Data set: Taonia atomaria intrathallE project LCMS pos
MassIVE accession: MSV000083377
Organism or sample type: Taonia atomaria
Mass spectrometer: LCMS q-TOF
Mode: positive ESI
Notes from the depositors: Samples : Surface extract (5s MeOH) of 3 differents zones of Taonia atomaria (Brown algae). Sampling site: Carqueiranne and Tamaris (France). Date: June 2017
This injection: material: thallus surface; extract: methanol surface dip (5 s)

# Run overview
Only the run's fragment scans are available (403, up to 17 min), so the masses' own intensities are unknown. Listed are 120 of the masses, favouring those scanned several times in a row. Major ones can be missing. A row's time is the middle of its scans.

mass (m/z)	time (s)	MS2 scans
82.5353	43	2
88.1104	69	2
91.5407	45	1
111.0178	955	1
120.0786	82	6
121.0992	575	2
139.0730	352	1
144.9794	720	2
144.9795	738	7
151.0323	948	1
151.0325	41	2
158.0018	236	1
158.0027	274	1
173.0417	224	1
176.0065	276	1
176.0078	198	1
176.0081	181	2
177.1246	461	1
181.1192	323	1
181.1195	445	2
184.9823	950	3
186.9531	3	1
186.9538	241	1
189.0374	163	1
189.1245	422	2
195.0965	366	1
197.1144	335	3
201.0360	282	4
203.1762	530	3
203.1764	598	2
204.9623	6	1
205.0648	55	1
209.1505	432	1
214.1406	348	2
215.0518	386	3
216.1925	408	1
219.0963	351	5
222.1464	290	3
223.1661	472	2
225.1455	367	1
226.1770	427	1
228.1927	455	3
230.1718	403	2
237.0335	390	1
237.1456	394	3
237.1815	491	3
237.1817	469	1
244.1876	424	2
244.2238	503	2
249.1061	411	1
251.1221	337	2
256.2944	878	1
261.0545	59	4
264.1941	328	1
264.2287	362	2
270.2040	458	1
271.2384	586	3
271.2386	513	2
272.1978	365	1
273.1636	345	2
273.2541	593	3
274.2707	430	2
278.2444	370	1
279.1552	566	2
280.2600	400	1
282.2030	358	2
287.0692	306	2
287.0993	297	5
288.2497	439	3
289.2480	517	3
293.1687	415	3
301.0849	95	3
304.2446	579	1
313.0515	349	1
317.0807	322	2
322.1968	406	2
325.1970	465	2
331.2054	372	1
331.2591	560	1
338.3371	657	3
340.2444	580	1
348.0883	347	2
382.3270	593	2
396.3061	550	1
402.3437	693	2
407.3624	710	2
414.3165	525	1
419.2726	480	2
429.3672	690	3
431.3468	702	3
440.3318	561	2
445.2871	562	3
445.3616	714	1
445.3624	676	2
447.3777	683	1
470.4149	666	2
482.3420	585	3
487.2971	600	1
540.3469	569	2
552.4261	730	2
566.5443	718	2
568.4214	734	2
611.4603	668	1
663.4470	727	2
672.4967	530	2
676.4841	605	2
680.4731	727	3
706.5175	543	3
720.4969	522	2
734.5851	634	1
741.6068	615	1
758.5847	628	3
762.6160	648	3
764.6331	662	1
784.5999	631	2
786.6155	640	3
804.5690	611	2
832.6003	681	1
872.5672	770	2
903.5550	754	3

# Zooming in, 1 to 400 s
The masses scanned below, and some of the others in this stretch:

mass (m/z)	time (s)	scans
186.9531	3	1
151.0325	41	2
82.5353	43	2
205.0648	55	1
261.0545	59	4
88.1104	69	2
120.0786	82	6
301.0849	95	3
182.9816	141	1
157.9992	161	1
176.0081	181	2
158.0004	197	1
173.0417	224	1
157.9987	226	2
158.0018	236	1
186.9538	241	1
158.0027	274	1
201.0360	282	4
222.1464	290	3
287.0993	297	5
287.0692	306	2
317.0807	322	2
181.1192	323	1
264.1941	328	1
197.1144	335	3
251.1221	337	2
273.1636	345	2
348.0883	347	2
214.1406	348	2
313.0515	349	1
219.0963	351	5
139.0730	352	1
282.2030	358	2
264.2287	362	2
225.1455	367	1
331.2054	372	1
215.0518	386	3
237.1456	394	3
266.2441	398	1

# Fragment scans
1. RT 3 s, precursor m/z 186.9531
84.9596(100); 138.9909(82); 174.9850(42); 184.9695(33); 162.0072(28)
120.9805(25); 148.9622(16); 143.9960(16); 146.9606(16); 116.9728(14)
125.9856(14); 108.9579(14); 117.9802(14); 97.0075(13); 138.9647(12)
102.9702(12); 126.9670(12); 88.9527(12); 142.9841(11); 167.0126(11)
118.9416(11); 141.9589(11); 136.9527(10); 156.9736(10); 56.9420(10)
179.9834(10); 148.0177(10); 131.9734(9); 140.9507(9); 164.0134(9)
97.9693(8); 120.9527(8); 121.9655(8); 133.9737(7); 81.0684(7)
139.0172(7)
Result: Reads as calcium adduct ion (CaC8H3OS+).

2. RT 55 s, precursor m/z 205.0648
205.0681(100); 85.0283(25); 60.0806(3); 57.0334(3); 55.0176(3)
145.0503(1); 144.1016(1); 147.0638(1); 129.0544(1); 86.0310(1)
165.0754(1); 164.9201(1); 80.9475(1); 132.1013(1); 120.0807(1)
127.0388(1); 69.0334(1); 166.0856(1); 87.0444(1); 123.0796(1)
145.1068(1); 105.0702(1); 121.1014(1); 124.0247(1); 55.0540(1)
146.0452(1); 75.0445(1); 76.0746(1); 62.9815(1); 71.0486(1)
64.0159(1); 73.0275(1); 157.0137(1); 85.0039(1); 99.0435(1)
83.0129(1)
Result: [M+Na]+ of C6H14O6; a weak lead is Mannitol, OCC(O)C(O)C(O)C(O)CO or something close to it. Another ion of the same compound would help confirm this.
Assigned peaks:
- m/z 55.0176 C3H3O+
- m/z 57.0334 C3H5O+
- m/z 85.0283 C4H5O2+
- m/z 129.0544 C6H9O3+
- m/z 145.0503 C6H9O4+
- m/z 165.0754 C6H13O5+ (loss of HNaO)
- m/z 205.0681 C6H14NaO6+ (precursor)

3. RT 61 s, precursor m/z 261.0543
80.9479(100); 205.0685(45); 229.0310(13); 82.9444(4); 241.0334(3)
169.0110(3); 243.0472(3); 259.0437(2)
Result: Tentative composition C8H14NaO8+. This scan alone may not settle the call. Some main peaks are unassigned, so the spectrum may be mixed.

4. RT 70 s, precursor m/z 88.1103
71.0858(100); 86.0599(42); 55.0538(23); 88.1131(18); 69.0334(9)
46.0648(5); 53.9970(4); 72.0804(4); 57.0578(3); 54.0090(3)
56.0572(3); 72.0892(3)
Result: Composition C5H14N+; not identified further. Class: Organonitrogen compounds.
Assigned peaks:
- m/z 46.0648 C2H8N+ (loss of C3H6)
- m/z 71.0858 C5H11+ (loss of NH3)
- m/z 72.0804 C4H10N+ (loss of CH4)
- m/z 88.1131 C5H14N+ (precursor)

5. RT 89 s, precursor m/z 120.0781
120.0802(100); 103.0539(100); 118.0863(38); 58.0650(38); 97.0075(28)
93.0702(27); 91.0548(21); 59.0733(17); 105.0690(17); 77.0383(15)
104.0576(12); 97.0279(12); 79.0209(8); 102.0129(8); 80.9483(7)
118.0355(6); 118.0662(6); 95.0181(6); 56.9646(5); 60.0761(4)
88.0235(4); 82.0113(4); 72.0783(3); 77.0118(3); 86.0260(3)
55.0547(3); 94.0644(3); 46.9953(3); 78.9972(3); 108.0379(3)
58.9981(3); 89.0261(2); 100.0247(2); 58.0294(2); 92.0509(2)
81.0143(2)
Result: Composition C8H10N+; not identified further.
Assigned peaks:
- m/z 77.0383 C6H5+ (loss of C2H5N)
- m/z 91.0548 C7H7+ (loss of CH3N)
- m/z 93.0702 C7H9+ (loss of HCN)
- m/z 103.0539 C8H7+ (loss of NH3)
- m/z 120.0802 C8H10N+ (precursor)

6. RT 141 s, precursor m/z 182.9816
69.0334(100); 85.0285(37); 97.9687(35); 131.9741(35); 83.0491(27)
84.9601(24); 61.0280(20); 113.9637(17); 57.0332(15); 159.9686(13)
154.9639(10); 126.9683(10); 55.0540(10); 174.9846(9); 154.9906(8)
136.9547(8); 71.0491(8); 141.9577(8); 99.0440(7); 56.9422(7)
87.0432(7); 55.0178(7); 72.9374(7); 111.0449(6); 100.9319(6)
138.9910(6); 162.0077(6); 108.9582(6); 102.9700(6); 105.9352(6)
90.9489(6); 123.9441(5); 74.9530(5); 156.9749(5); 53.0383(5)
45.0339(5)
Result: Likely inorganic or metal-containing ion.

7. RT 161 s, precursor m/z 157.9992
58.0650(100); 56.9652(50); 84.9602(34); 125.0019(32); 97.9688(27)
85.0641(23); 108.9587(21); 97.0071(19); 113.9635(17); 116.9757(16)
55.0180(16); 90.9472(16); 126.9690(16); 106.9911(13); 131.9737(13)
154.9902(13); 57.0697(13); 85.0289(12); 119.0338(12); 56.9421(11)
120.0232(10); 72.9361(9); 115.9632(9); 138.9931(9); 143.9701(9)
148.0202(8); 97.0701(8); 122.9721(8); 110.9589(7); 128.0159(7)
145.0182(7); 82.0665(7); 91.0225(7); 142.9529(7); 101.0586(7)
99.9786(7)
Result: Reads as calcium adduct ion (CaC4H5N3Na+).

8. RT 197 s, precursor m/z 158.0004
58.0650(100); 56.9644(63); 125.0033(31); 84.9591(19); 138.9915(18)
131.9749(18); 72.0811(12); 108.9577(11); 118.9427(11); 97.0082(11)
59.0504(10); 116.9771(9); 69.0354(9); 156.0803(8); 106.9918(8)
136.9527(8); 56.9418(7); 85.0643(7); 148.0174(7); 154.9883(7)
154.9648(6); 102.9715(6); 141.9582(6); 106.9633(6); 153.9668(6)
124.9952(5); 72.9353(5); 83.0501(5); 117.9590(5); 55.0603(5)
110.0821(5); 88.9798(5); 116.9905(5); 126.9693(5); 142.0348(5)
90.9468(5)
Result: Reads as calcium adduct ion (CaC4H5N3Na+).

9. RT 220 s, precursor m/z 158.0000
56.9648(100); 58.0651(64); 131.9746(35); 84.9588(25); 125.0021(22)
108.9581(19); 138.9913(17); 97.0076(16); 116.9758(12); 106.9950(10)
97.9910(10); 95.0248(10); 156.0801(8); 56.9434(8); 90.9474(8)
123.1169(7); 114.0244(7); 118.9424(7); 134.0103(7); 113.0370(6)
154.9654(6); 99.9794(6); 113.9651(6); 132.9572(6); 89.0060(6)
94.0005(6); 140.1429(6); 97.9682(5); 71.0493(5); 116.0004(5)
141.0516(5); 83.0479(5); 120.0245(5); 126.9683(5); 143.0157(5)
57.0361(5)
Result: Reads as calcium adduct ion (CaC6H7ONa+).

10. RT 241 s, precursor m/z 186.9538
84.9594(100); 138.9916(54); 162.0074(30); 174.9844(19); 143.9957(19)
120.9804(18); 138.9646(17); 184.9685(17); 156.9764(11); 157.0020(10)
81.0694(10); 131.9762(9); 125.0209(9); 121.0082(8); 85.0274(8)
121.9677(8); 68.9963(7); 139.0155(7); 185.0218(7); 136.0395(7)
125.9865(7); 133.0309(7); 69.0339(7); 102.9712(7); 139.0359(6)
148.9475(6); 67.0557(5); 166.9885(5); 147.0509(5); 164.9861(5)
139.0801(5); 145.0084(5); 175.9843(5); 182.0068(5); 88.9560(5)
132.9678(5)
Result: Reads as calcium adduct ion (CaC8H3OS+).

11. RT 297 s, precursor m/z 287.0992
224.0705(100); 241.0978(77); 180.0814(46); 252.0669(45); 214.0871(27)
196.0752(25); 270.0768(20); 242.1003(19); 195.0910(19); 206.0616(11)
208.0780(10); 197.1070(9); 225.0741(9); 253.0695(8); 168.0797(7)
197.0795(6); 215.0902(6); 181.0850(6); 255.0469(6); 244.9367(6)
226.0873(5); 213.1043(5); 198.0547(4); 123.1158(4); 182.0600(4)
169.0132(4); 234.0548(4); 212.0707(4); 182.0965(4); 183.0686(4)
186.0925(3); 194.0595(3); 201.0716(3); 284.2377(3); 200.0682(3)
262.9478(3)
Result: Ion C15H15N2O4+, likely [M+H]+ of C15H14N2O4; structure open.
Assigned peaks:
- m/z 180.0814 C13H10N+ (loss of C2H5NO4)
- m/z 195.0910 C13H11N2+ (loss of C2H4O4)
- m/z 196.0752 C13H10NO+ (loss of C2H5NO3)
- m/z 197.1070 C13H13N2+ (loss of C2H2O4)
- m/z 198.0547 C12H8NO2+ (loss of C3H7NO2)
- m/z 214.0871 C13H12NO2+ (loss of C2H3NO2)
- m/z 224.0705 C14H10NO2+ (loss of CH5NO2)
- m/z 241.0978 C14H13N2O2+ (loss of CH2O2)
- m/z 270.0768 C15H12NO4+ (loss of NH3)

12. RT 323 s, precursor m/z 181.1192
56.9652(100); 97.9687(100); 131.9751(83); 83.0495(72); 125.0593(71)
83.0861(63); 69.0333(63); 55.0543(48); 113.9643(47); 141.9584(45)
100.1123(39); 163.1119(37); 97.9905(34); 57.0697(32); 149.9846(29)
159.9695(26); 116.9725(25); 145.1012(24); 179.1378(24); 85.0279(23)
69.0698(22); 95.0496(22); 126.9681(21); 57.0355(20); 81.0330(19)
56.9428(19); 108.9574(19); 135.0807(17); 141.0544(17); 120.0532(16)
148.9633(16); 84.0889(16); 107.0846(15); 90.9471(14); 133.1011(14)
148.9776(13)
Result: Tentative composition C11H17O2+. This scan alone may not settle the call. Some main peaks are unassigned, so the spectrum may be mixed.

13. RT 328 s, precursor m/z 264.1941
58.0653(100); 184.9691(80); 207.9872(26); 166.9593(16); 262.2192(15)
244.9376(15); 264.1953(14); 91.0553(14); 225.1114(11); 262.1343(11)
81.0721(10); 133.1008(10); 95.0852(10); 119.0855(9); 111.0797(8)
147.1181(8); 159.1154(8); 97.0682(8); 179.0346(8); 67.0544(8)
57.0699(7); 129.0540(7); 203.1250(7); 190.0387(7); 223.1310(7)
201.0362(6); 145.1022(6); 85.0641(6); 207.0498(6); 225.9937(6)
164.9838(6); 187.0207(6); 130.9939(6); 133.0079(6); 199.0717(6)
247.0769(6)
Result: Tentative composition C16H26NO2+. This scan alone may not settle the call. Some main peaks are unassigned, so the spectrum may be mixed.

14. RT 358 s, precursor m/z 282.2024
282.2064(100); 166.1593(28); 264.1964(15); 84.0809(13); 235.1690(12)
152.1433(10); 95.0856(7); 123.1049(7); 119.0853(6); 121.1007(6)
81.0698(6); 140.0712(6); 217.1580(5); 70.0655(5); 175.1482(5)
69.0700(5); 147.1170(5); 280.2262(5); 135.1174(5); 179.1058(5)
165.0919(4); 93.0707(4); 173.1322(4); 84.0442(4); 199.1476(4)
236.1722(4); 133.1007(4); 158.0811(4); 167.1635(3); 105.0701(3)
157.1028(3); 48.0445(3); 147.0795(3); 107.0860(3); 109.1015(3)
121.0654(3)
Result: Tentative composition C16H28NO3+.
Assigned peaks:
- m/z 48.0445 CH6NO+
- m/z 69.0700 C5H9+
- m/z 70.0655 C4H8N+
- m/z 81.0698 C6H9+
- m/z 84.0442 C4H6NO+ (loss of C12H22O2)
- m/z 84.0809 C5H10N+ (loss of C11H18O3)
- m/z 93.0707 C7H9+ (loss of C9H19NO3)
- m/z 95.0856 C7H11+ (loss of C9H17NO3)
- m/z 105.0701 C8H9+ (loss of C8H19NO3)
- m/z 107.0860 C8H11+ (loss of C8H17NO3)
- m/z 109.1015 C8H13+ (loss of C8H15NO3)
- m/z 119.0853 C9H11+ (loss of C7H17NO3)
- m/z 121.0654 C8H9O+ (loss of C8H19NO2)
- m/z 133.1007 C10H13+ (loss of C6H15NO3)
- m/z 135.1174 C10H15+ (loss of C6H13NO3)
- m/z 140.0712 C7H10NO2+ (loss of C9H18O)
- m/z 147.0795 C10H11O+
- m/z 147.1170 C11H15+ (loss of C5H13NO3)
- m/z 152.1433 C10H18N+ (loss of C6H10O3)
- m/z 158.0811 C7H12NO3+ (loss of C9H16)
- m/z 165.0919 C10H13O2+ (loss of C6H15NO)
- m/z 166.1593 C11H20N+ (loss of C5H8O3)
- m/z 173.1322 C13H17+
- m/z 175.1482 C13H19+ (loss of C3H9NO3)
- m/z 179.1058 C11H15O2+ (loss of C5H13NO)
- m/z 199.1476 C15H19+
- m/z 217.1580 C15H21O+
- m/z 235.1690 C15H23O2+ (loss of CH5NO)
- m/z 264.1964 C16H26NO2+ (loss of H2O)
- m/z 282.2064 C16H28NO3+ (precursor)

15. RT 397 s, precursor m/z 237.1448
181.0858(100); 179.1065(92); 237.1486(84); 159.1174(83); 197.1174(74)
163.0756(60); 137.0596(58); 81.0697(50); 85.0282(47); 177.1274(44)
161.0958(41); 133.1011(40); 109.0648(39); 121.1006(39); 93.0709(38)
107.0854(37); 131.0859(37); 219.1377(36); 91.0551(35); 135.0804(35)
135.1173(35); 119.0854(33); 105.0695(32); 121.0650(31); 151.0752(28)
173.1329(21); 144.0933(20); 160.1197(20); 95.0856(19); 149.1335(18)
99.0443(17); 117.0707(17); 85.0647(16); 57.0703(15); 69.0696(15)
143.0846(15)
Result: Composition C14H21O3+; not identified further.
Assigned peaks:
- m/z 57.0703 C4H9+ (loss of C10H12O3)
- m/z 69.0696 C5H9+ (loss of C9H12O3)
- m/z 81.0697 C6H9+ (loss of C8H12O3)
- m/z 85.0282 C4H5O2+ (loss of C10H16O)
- m/z 85.0647 C5H9O+ (loss of C9H12O2)
- m/z 91.0551 C7H7+ (loss of C7H14O3)
- m/z 95.0856 C7H11+ (loss of C7H10O3)
- m/z 99.0443 C5H7O2+ (loss of C9H14O)
- m/z 105.0695 C8H9+ (loss of C6H12O3)
- m/z 107.0854 C8H11+ (loss of C6H10O3)
- m/z 109.0648 C7H9O+ (loss of C7H12O2)
- m/z 117.0707 C9H9+ (loss of C5H12O3)
- m/z 119.0854 C9H11+ (loss of C5H10O3)
- m/z 121.0650 C8H9O+ (loss of C6H12O2)
- m/z 131.0859 C10H11+ (loss of C4H10O3)
- m/z 133.1011 C10H13+ (loss of C4H8O3)
- m/z 135.0804 C9H11O+ (loss of C5H10O2)
- m/z 135.1173 C10H15+ (loss of C4H6O3)
- m/z 137.0596 C8H9O2+ (loss of C6H12O)
- m/z 143.0846 C11H11+
- m/z 144.0933 C11H12+•
- m/z 149.1335 C11H17+ (loss of C3H4O3)
- m/z 151.0752 C9H11O2+ (loss of C5H10O)
- m/z 159.1174 C12H15+ (loss of C2H6O3)
- m/z 161.0958 C11H13O+ (loss of C3H8O2)
- m/z 163.0756 C10H11O2+ (loss of C4H10O)
- m/z 173.1329 C13H17+ (loss of CH2O2 + H2O)
- m/z 177.1274 C12H17O+ (loss of C2H4O2)
- m/z 179.1065 C11H15O2+ (loss of C3H6O)
- m/z 181.0858 C10H13O3+ (loss of C4H8)
- m/z 197.1174 C11H17O3+ (loss of C3H4)
- m/z 219.1377 C14H19O2+ (loss of H2O)
- m/z 237.1486 C14H21O3+ (precursor)

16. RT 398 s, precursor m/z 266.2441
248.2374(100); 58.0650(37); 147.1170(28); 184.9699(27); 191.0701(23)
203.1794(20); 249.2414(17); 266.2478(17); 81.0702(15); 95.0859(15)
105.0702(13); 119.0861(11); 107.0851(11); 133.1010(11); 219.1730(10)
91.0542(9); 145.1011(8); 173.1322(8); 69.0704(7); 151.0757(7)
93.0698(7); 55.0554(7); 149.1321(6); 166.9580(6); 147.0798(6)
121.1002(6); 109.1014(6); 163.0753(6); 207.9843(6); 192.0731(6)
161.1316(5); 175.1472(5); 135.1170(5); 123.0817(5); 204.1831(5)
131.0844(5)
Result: Composition C17H32NO+; not identified further.
Assigned peaks:
- m/z 58.0650 C3H8N+
- m/z 69.0704 C5H9+ (loss of C12H23NO)
- m/z 81.0702 C6H9+ (loss of C11H23NO)
- m/z 91.0542 C7H7+
- m/z 93.0698 C7H9+ (loss of C10H23NO)
- m/z 95.0859 C7H11+ (loss of C10H21NO)
- m/z 105.0702 C8H9+
- m/z 107.0851 C8H11+ (loss of C9H21NO)
- m/z 109.1014 C8H13+ (loss of C9H19NO)
- m/z 119.0861 C9H11+
- m/z 133.1010 C10H13+
- m/z 135.1170 C10H15+ (loss of C7H17NO)
- m/z 145.1011 C11H13+
- m/z 149.1321 C11H17+ (loss of C6H15NO)
- m/z 203.1794 C15H23+
- m/z 248.2374 C17H30N+ (loss of H2O)
- m/z 266.2478 C17H32NO+ (precursor)

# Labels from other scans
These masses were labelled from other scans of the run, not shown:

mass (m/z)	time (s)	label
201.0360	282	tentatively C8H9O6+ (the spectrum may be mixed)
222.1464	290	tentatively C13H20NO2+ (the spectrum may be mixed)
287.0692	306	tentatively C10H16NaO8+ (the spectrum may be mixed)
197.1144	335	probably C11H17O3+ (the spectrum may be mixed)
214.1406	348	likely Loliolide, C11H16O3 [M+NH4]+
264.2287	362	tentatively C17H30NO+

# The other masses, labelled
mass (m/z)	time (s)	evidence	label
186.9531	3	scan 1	probably a calcium adduct ion
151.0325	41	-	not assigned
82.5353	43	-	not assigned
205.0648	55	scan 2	tentatively Mannitol or an isomer, C6H14O6 [M+Na]+
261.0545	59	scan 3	tentatively C8H14NaO8+ (the spectrum may be mixed)
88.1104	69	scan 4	C5H14N+
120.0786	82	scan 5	C8H10N+
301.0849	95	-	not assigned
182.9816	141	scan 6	probably an inorganic or metal-containing ion
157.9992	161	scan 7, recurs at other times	probably a calcium adduct ion (perhaps background, or a peak's tail)
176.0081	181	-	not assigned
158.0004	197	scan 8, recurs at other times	probably a calcium adduct ion (perhaps background, or a peak's tail)
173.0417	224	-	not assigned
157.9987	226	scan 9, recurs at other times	probably a calcium adduct ion (perhaps background, or a peak's tail)
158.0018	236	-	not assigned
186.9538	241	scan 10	probably a calcium adduct ion
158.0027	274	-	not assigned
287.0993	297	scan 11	probably C15H14N2O4 [M+H]+
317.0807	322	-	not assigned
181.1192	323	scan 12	tentatively C11H17O2+ (the spectrum may be mixed)
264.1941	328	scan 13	tentatively C16H26NO2+ (the spectrum may be mixed)
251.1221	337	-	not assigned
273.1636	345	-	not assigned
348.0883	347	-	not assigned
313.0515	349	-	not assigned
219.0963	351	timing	probably [M+Na]+ of the molecule that gives 214.1406 (likely Loliolide)
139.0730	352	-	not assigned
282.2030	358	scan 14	tentatively C16H28NO3+
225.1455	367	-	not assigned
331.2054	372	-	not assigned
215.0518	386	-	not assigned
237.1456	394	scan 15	C14H21O3+
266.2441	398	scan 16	C17H32NO+

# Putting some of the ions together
- At 348 s, 2 masses probably come from one molecule, likely Loliolide (C11H16O3): 214.1406 [M+NH4]+ and 219.0963 [M+Na]+.